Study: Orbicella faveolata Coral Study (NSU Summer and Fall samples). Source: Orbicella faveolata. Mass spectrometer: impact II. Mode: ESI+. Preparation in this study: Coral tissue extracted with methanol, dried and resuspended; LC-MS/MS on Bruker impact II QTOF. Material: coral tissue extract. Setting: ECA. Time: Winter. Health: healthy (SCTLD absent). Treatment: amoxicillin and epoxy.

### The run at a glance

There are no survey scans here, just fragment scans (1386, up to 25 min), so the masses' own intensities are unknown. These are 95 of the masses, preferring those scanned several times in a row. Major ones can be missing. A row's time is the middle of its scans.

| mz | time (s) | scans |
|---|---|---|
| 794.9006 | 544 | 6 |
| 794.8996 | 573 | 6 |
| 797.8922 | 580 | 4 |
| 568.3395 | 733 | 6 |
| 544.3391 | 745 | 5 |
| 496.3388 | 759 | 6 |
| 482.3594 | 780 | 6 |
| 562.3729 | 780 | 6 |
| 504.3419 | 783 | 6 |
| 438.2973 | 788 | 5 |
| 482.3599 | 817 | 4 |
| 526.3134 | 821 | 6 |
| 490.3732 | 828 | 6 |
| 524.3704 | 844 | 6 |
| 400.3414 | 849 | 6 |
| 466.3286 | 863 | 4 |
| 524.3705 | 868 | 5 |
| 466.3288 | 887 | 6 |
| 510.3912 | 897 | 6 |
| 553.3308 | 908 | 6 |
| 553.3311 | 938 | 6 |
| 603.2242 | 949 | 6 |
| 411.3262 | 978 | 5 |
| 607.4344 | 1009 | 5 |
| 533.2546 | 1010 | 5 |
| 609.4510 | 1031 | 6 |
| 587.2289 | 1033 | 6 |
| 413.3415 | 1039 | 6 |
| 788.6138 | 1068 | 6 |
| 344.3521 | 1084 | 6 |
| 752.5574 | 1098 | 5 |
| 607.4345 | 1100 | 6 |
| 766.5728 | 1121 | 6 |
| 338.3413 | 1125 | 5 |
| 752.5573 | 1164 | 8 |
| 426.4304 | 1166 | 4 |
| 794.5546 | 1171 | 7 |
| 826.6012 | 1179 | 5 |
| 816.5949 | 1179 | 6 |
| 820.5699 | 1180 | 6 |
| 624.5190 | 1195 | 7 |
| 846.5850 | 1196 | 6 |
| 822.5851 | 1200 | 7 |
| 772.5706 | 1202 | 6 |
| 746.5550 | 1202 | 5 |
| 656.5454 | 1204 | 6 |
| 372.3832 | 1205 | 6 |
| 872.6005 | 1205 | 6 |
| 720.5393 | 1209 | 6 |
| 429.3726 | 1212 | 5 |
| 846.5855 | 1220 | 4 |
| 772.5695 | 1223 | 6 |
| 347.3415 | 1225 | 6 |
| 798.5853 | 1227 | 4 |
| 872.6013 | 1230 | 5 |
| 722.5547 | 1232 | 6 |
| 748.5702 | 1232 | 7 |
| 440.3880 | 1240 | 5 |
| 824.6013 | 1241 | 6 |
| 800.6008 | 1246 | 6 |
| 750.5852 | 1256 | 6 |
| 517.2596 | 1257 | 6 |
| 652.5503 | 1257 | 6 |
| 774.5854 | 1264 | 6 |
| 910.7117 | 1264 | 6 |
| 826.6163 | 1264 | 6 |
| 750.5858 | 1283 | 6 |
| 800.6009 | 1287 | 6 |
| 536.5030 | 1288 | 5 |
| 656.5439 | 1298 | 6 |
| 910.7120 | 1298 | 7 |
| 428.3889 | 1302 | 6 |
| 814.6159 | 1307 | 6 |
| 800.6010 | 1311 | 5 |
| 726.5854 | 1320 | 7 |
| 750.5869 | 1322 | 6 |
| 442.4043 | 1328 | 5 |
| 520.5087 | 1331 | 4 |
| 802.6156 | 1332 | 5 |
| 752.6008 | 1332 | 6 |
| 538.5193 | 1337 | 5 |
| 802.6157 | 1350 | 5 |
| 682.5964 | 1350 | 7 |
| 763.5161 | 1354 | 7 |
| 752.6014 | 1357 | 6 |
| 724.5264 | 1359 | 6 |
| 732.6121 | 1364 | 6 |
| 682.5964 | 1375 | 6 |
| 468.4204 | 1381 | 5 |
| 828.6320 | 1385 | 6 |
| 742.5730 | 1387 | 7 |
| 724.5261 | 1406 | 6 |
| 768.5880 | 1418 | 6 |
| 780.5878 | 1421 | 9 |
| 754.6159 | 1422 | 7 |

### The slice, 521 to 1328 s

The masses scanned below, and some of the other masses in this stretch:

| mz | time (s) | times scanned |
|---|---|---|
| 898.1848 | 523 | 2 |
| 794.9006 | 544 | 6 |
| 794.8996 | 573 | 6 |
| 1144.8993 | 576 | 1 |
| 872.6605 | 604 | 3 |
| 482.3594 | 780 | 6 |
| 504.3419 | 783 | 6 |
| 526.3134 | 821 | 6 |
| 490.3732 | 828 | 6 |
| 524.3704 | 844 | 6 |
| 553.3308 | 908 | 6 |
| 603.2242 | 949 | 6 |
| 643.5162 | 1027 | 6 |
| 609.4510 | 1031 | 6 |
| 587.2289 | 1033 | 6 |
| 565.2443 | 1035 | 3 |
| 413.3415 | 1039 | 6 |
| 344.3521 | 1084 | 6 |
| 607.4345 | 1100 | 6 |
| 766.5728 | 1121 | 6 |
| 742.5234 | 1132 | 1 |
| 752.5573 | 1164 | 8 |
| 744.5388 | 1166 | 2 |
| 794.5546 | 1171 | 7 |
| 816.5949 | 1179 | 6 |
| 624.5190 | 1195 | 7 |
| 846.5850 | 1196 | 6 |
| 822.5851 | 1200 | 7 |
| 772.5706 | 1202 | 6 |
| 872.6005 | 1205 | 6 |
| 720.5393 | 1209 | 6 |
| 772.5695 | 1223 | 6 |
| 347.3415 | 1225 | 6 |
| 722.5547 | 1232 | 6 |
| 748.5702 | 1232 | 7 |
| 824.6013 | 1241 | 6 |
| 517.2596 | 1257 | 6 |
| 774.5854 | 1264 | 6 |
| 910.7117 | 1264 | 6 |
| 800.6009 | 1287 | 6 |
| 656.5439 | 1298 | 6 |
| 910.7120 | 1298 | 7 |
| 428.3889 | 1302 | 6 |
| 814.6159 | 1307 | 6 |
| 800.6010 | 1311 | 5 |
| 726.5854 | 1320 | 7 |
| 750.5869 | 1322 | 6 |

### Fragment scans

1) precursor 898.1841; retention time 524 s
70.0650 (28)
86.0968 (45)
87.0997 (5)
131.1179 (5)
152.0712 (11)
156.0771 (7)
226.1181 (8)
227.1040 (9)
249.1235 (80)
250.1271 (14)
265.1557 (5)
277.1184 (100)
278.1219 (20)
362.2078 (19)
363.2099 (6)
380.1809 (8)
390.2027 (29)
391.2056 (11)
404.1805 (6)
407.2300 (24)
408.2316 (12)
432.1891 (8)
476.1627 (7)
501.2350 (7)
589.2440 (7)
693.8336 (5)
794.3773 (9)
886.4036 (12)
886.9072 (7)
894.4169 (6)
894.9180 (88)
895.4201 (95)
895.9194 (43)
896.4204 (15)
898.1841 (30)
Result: Small ions: 152.0712 C8H10NO2+, 86.0968 C5H12N+, 70.0650 C4H8N+. Commonly read as 86.0968 (leucine or isoleucine immonium), 70.0650 (proline immonium), though other structures fit.

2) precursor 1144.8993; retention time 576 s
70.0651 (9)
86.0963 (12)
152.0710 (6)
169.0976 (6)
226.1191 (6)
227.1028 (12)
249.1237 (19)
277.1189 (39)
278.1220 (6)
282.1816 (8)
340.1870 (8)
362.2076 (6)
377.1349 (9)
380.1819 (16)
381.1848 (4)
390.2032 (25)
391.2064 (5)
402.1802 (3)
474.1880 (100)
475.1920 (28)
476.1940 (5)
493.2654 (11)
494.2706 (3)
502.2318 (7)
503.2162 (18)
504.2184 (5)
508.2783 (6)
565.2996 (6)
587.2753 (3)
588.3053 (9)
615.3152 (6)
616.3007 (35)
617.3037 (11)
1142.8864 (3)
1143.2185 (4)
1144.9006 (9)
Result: Small ions: 152.0710 C8H10NO2+, 86.0963 C5H12N+, 70.0651 C4H8N+.

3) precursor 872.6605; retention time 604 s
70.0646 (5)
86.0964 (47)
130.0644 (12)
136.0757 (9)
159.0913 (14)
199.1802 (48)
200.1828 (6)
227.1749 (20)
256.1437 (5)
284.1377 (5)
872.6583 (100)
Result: Small ions: 159.0913 C10H11N2+, 86.0964 C5H12N+, 70.0646 C4H8N+. Commonly read as 159.0913 (tryptophan immonium), 86.0964 (leucine or isoleucine immonium), though other structures fit.

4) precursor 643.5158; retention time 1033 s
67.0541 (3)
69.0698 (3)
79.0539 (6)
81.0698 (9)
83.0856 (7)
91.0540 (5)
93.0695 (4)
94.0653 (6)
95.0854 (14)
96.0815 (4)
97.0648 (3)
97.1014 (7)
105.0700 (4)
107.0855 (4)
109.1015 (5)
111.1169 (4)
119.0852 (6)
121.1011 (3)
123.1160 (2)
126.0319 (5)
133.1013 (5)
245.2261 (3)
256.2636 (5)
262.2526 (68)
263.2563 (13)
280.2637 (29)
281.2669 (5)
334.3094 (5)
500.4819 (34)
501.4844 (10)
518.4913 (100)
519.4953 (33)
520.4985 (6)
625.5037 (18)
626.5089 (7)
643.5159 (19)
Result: Likely formula C36H71N2O5P ([M+H]+, ion C36H72N2O5P+).
Assigned peaks:
  79.0539 C6H7+
  81.0698 C6H9+
  83.0856 C6H11+
  91.0540 C7H7+
  93.0695 C7H9+
  94.0653 C6H8N+
  95.0854 C7H11+
  97.1014 C7H13+
  105.0700 C8H9+
  109.1015 C8H13+
  119.0852 C9H11+
  126.0319 C2H9NO3P+
  133.1013 C10H13+
  256.2636 C16H34NO+
  262.2526 C18H32N+
  280.2637 C18H34NO+
  334.3094 C22H40NO+
  500.4819 C34H62NO+
  518.4913 C34H64NO2+ (loss of C2H8NO3P)
  643.5159 C36H72N2O5P+ precursor
Ranked candidates for C36H71N2O5P [M+H]+:
  CCCCCCCCCC=CCCC=CC(O)C(COP(=O)(O)CCN)NC(=O)CCCCCCCCCCCCCCC (56%)
  other (44%)

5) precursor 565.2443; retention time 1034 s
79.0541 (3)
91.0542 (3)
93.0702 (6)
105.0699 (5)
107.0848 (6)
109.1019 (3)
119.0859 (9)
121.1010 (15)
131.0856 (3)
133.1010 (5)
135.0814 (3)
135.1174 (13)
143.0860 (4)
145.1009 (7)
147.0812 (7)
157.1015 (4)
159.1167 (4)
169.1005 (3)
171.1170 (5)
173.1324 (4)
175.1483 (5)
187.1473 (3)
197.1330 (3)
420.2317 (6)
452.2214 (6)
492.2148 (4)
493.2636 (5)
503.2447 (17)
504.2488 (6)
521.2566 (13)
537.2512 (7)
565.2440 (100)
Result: Losses from the precursor: CO to 537.2512, CO2 to 521.2566. Small ions: 173.1324 C13H17+, 171.1170 C13H15+, 169.1005 C13H13+, 159.1167 C12H15+, 157.1015 C12H13+, 145.1009 C11H13+, 143.0860 C11H11+, 135.1174 C10H15+, 135.0814 C9H11O+, 133.1010 C10H13+, 131.0856 C10H11+, 121.1010 C9H13+, 119.0859 C9H11+, 109.1019 C8H13+, 107.0848 C8H11+, 105.0699 C8H9+, 93.0702 C7H9+, 91.0542 C7H7+, 79.0541 C6H7+. Commonly read as 91.0542 (benzyl or tropylium), though other structures fit. Ranked ion formulas (unconfirmed): C32H37O9+, score 0.25.

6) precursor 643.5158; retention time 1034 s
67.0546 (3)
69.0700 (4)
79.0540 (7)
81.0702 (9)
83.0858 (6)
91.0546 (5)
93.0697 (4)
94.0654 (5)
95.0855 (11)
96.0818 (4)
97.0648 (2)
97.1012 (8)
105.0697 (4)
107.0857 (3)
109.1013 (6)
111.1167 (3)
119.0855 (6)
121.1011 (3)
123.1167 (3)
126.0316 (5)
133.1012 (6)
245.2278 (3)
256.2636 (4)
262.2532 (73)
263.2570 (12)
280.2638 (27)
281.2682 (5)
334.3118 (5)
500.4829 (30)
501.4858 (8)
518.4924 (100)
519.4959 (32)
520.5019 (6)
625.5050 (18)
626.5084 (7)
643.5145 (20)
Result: Likely formula C36H71N2O5P ([M+H]+, ion C36H72N2O5P+).
Assigned peaks:
  79.0540 C6H7+
  81.0702 C6H9+
  83.0858 C6H11+
  91.0546 C7H7+
  94.0654 C6H8N+
  95.0855 C7H11+
  97.1012 C7H13+
  105.0697 C8H9+
  109.1013 C8H13+
  119.0855 C9H11+
  126.0316 C2H9NO3P+
  133.1012 C10H13+
  256.2636 C16H34NO+
  262.2532 C18H32N+
  280.2638 C18H34NO+
  334.3118 C22H40NO+
  500.4829 C34H62NO+
  518.4924 C34H64NO2+ (loss of C2H8NO3P)
  625.5050 C36H70N2O4P+ (loss of H2O)
  643.5145 C36H72N2O5P+ precursor
Ranked candidates for C36H71N2O5P [M+H]+:
  CCCCCCCCCC=CCCC=CC(O)C(COP(=O)(O)CCN)NC(=O)CCCCCCCCCCCCCCC (56%)
  other (44%)

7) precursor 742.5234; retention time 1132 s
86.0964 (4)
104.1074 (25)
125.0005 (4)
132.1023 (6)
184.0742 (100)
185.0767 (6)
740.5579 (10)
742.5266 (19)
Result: Small ions: 132.1023 C6H14NO2+, 104.1074 C5H14NO+. Commonly read as 104.1074 (choline), though other structures fit.

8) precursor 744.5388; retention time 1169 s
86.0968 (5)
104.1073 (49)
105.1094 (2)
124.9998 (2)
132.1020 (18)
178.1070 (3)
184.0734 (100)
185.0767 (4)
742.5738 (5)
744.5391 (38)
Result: Small ions: 132.1020 C6H14NO2+, 104.1073 C5H14NO+. Commonly read as 104.1073 (choline), though other structures fit.

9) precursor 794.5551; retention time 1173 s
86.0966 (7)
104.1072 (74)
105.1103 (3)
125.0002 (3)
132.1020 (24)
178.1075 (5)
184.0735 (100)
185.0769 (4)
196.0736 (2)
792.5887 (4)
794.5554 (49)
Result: Small ions: 132.1020 C6H14NO2+, 104.1072 C5H14NO+, 86.0966 C5H12N+. Commonly read as 104.1072 (choline), though other structures fit.

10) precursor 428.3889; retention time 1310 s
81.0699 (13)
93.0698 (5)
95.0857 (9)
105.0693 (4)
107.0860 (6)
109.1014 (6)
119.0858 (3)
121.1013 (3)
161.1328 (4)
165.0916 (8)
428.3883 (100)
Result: Best ion formula, uncertain: C29H50NO+. A better scan would help confirm this.
Assigned peaks:
  81.0699 C6H9+
  93.0698 C7H9+
  95.0857 C7H11+
  105.0693 C8H9+
  107.0860 C8H11+
  109.1014 C8H13+
  119.0858 C9H11+
  121.1013 C9H13+
  161.1328 C12H17+
  428.3883 C29H50NO+ precursor

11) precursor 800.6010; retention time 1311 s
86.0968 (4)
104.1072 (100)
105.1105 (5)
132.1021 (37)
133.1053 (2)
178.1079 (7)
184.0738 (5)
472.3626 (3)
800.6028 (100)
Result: Best ion formula, uncertain: C48H82NO8+.
Assigned peaks:
  86.0968 C5H12N+
  104.1072 C5H14NO+
  132.1021 C6H14NO2+
  178.1079 C7H16NO4+
  800.6028 C48H82NO8+ precursor

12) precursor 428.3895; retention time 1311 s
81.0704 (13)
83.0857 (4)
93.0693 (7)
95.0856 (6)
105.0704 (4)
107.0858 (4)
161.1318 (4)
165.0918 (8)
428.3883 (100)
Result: Best ion formula, uncertain: C29H50NO+. A better scan would help confirm this.
Assigned peaks:
  81.0704 C6H9+
  83.0857 C6H11+
  93.0693 C7H9+
  95.0856 C7H11+
  105.0704 C8H9+
  107.0858 C8H11+
  161.1318 C12H17+
  428.3883 C29H50NO+ precursor

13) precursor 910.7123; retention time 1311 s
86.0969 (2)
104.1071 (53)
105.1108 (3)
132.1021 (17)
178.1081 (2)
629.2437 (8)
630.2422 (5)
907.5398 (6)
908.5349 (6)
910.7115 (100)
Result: Best ion formula, uncertain: C56H96NO8+.
Assigned peaks:
  104.1071 C5H14NO+
  132.1021 C6H14NO2+
  178.1081 C7H16NO4+
  910.7115 C56H96NO8+ precursor

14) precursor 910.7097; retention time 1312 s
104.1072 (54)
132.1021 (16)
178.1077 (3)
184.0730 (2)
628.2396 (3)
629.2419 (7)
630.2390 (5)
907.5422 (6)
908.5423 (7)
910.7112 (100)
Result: Best ion formula, uncertain: C56H96NO8+.
Assigned peaks:
  104.1072 C5H14NO+
  132.1021 C6H14NO2+
  178.1077 C7H16NO4+
  910.7112 C56H96NO8+ precursor

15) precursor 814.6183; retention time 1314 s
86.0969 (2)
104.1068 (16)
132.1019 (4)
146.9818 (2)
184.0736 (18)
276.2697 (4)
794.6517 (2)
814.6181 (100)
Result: Small ions: 104.1068 C5H14NO+, 86.0969 C5H12N+. Commonly read as 104.1068 (choline), though other structures fit.

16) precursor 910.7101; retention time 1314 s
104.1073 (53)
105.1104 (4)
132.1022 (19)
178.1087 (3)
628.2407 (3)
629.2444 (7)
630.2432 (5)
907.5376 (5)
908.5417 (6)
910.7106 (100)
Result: Small ions: 132.1022 C6H14NO2+, 104.1073 C5H14NO+. Commonly read as 104.1073 (choline), though other structures fit.

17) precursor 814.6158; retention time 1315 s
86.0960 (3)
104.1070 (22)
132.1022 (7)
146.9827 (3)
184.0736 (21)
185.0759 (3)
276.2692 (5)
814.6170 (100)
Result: Small ions: 132.1022 C6H14NO2+, 104.1070 C5H14NO+, 86.0960 C5H12N+. Commonly read as 104.1070 (choline), though other structures fit.

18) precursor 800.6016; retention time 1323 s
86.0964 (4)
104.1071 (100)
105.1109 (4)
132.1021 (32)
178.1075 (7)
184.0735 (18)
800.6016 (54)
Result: Best ion formula, uncertain: C48H82NO8+.
Assigned peaks:
  86.0964 C5H12N+
  104.1071 C5H14NO+
  132.1021 C6H14NO2+
  178.1075 C7H16NO4+
  800.6016 C48H82NO8+ precursor

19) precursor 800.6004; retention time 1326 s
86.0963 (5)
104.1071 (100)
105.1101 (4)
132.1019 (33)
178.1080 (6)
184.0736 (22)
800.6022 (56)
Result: Best ion formula, uncertain: C48H82NO8+.
Assigned peaks:
  86.0963 C5H12N+
  104.1071 C5H14NO+
  132.1019 C6H14NO2+
  178.1080 C7H16NO4+
  800.6022 C48H82NO8+ precursor

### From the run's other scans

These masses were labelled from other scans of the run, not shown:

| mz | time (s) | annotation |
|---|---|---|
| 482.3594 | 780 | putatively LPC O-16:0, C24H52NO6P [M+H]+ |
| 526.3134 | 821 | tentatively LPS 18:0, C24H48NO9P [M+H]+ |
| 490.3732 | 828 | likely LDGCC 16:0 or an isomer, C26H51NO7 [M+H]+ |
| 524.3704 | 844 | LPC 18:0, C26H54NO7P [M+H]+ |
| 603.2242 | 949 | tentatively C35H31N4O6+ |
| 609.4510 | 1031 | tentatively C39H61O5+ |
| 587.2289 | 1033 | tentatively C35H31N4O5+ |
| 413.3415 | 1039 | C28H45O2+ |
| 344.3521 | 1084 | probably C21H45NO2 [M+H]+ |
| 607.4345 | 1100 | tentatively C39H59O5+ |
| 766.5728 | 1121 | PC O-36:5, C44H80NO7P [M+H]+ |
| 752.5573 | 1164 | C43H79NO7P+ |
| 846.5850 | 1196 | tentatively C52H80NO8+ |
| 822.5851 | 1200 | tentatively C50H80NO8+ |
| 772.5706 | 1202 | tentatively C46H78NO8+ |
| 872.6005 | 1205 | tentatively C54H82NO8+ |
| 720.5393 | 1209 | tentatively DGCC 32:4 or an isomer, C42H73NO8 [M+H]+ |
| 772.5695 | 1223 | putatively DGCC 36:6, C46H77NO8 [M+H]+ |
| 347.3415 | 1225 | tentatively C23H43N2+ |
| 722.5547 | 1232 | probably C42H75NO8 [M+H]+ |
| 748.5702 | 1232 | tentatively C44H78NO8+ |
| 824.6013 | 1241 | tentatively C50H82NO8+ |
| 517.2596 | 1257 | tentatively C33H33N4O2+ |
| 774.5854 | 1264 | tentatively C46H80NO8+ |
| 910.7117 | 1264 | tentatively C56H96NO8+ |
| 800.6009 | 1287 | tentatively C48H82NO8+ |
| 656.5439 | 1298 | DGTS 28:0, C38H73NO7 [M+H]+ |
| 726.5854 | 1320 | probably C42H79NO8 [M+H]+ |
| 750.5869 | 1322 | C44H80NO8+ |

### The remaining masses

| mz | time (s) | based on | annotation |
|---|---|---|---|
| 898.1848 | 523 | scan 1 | not assigned |
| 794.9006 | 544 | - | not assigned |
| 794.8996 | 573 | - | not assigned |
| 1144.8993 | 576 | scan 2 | not assigned |
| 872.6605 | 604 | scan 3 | not assigned |
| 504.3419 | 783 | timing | probably [M+Na]+ of the molecule that gives 482.3594 (putatively LPC O-16:0) |
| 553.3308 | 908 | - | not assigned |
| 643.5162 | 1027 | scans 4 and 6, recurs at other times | probably C36H71N2O5P [M+H]+ (perhaps background, or a peak's tail) |
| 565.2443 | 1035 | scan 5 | not assigned |
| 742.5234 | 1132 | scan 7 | not assigned |
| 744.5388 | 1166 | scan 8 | not assigned |
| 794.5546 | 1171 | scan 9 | not assigned |
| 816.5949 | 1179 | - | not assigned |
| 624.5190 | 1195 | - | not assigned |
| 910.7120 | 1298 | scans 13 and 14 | tentatively C56H96NO8+ |
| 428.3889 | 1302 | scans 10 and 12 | tentatively C29H50NO+ |
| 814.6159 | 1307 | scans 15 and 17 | not assigned |
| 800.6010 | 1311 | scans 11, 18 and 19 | tentatively C48H82NO8+ |

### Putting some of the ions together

- At 780 s, 2 masses probably come from one molecule, putatively LPC O-16:0 (C24H52NO6P): 482.3594 [M+H]+ and 504.3419 [M+Na]+.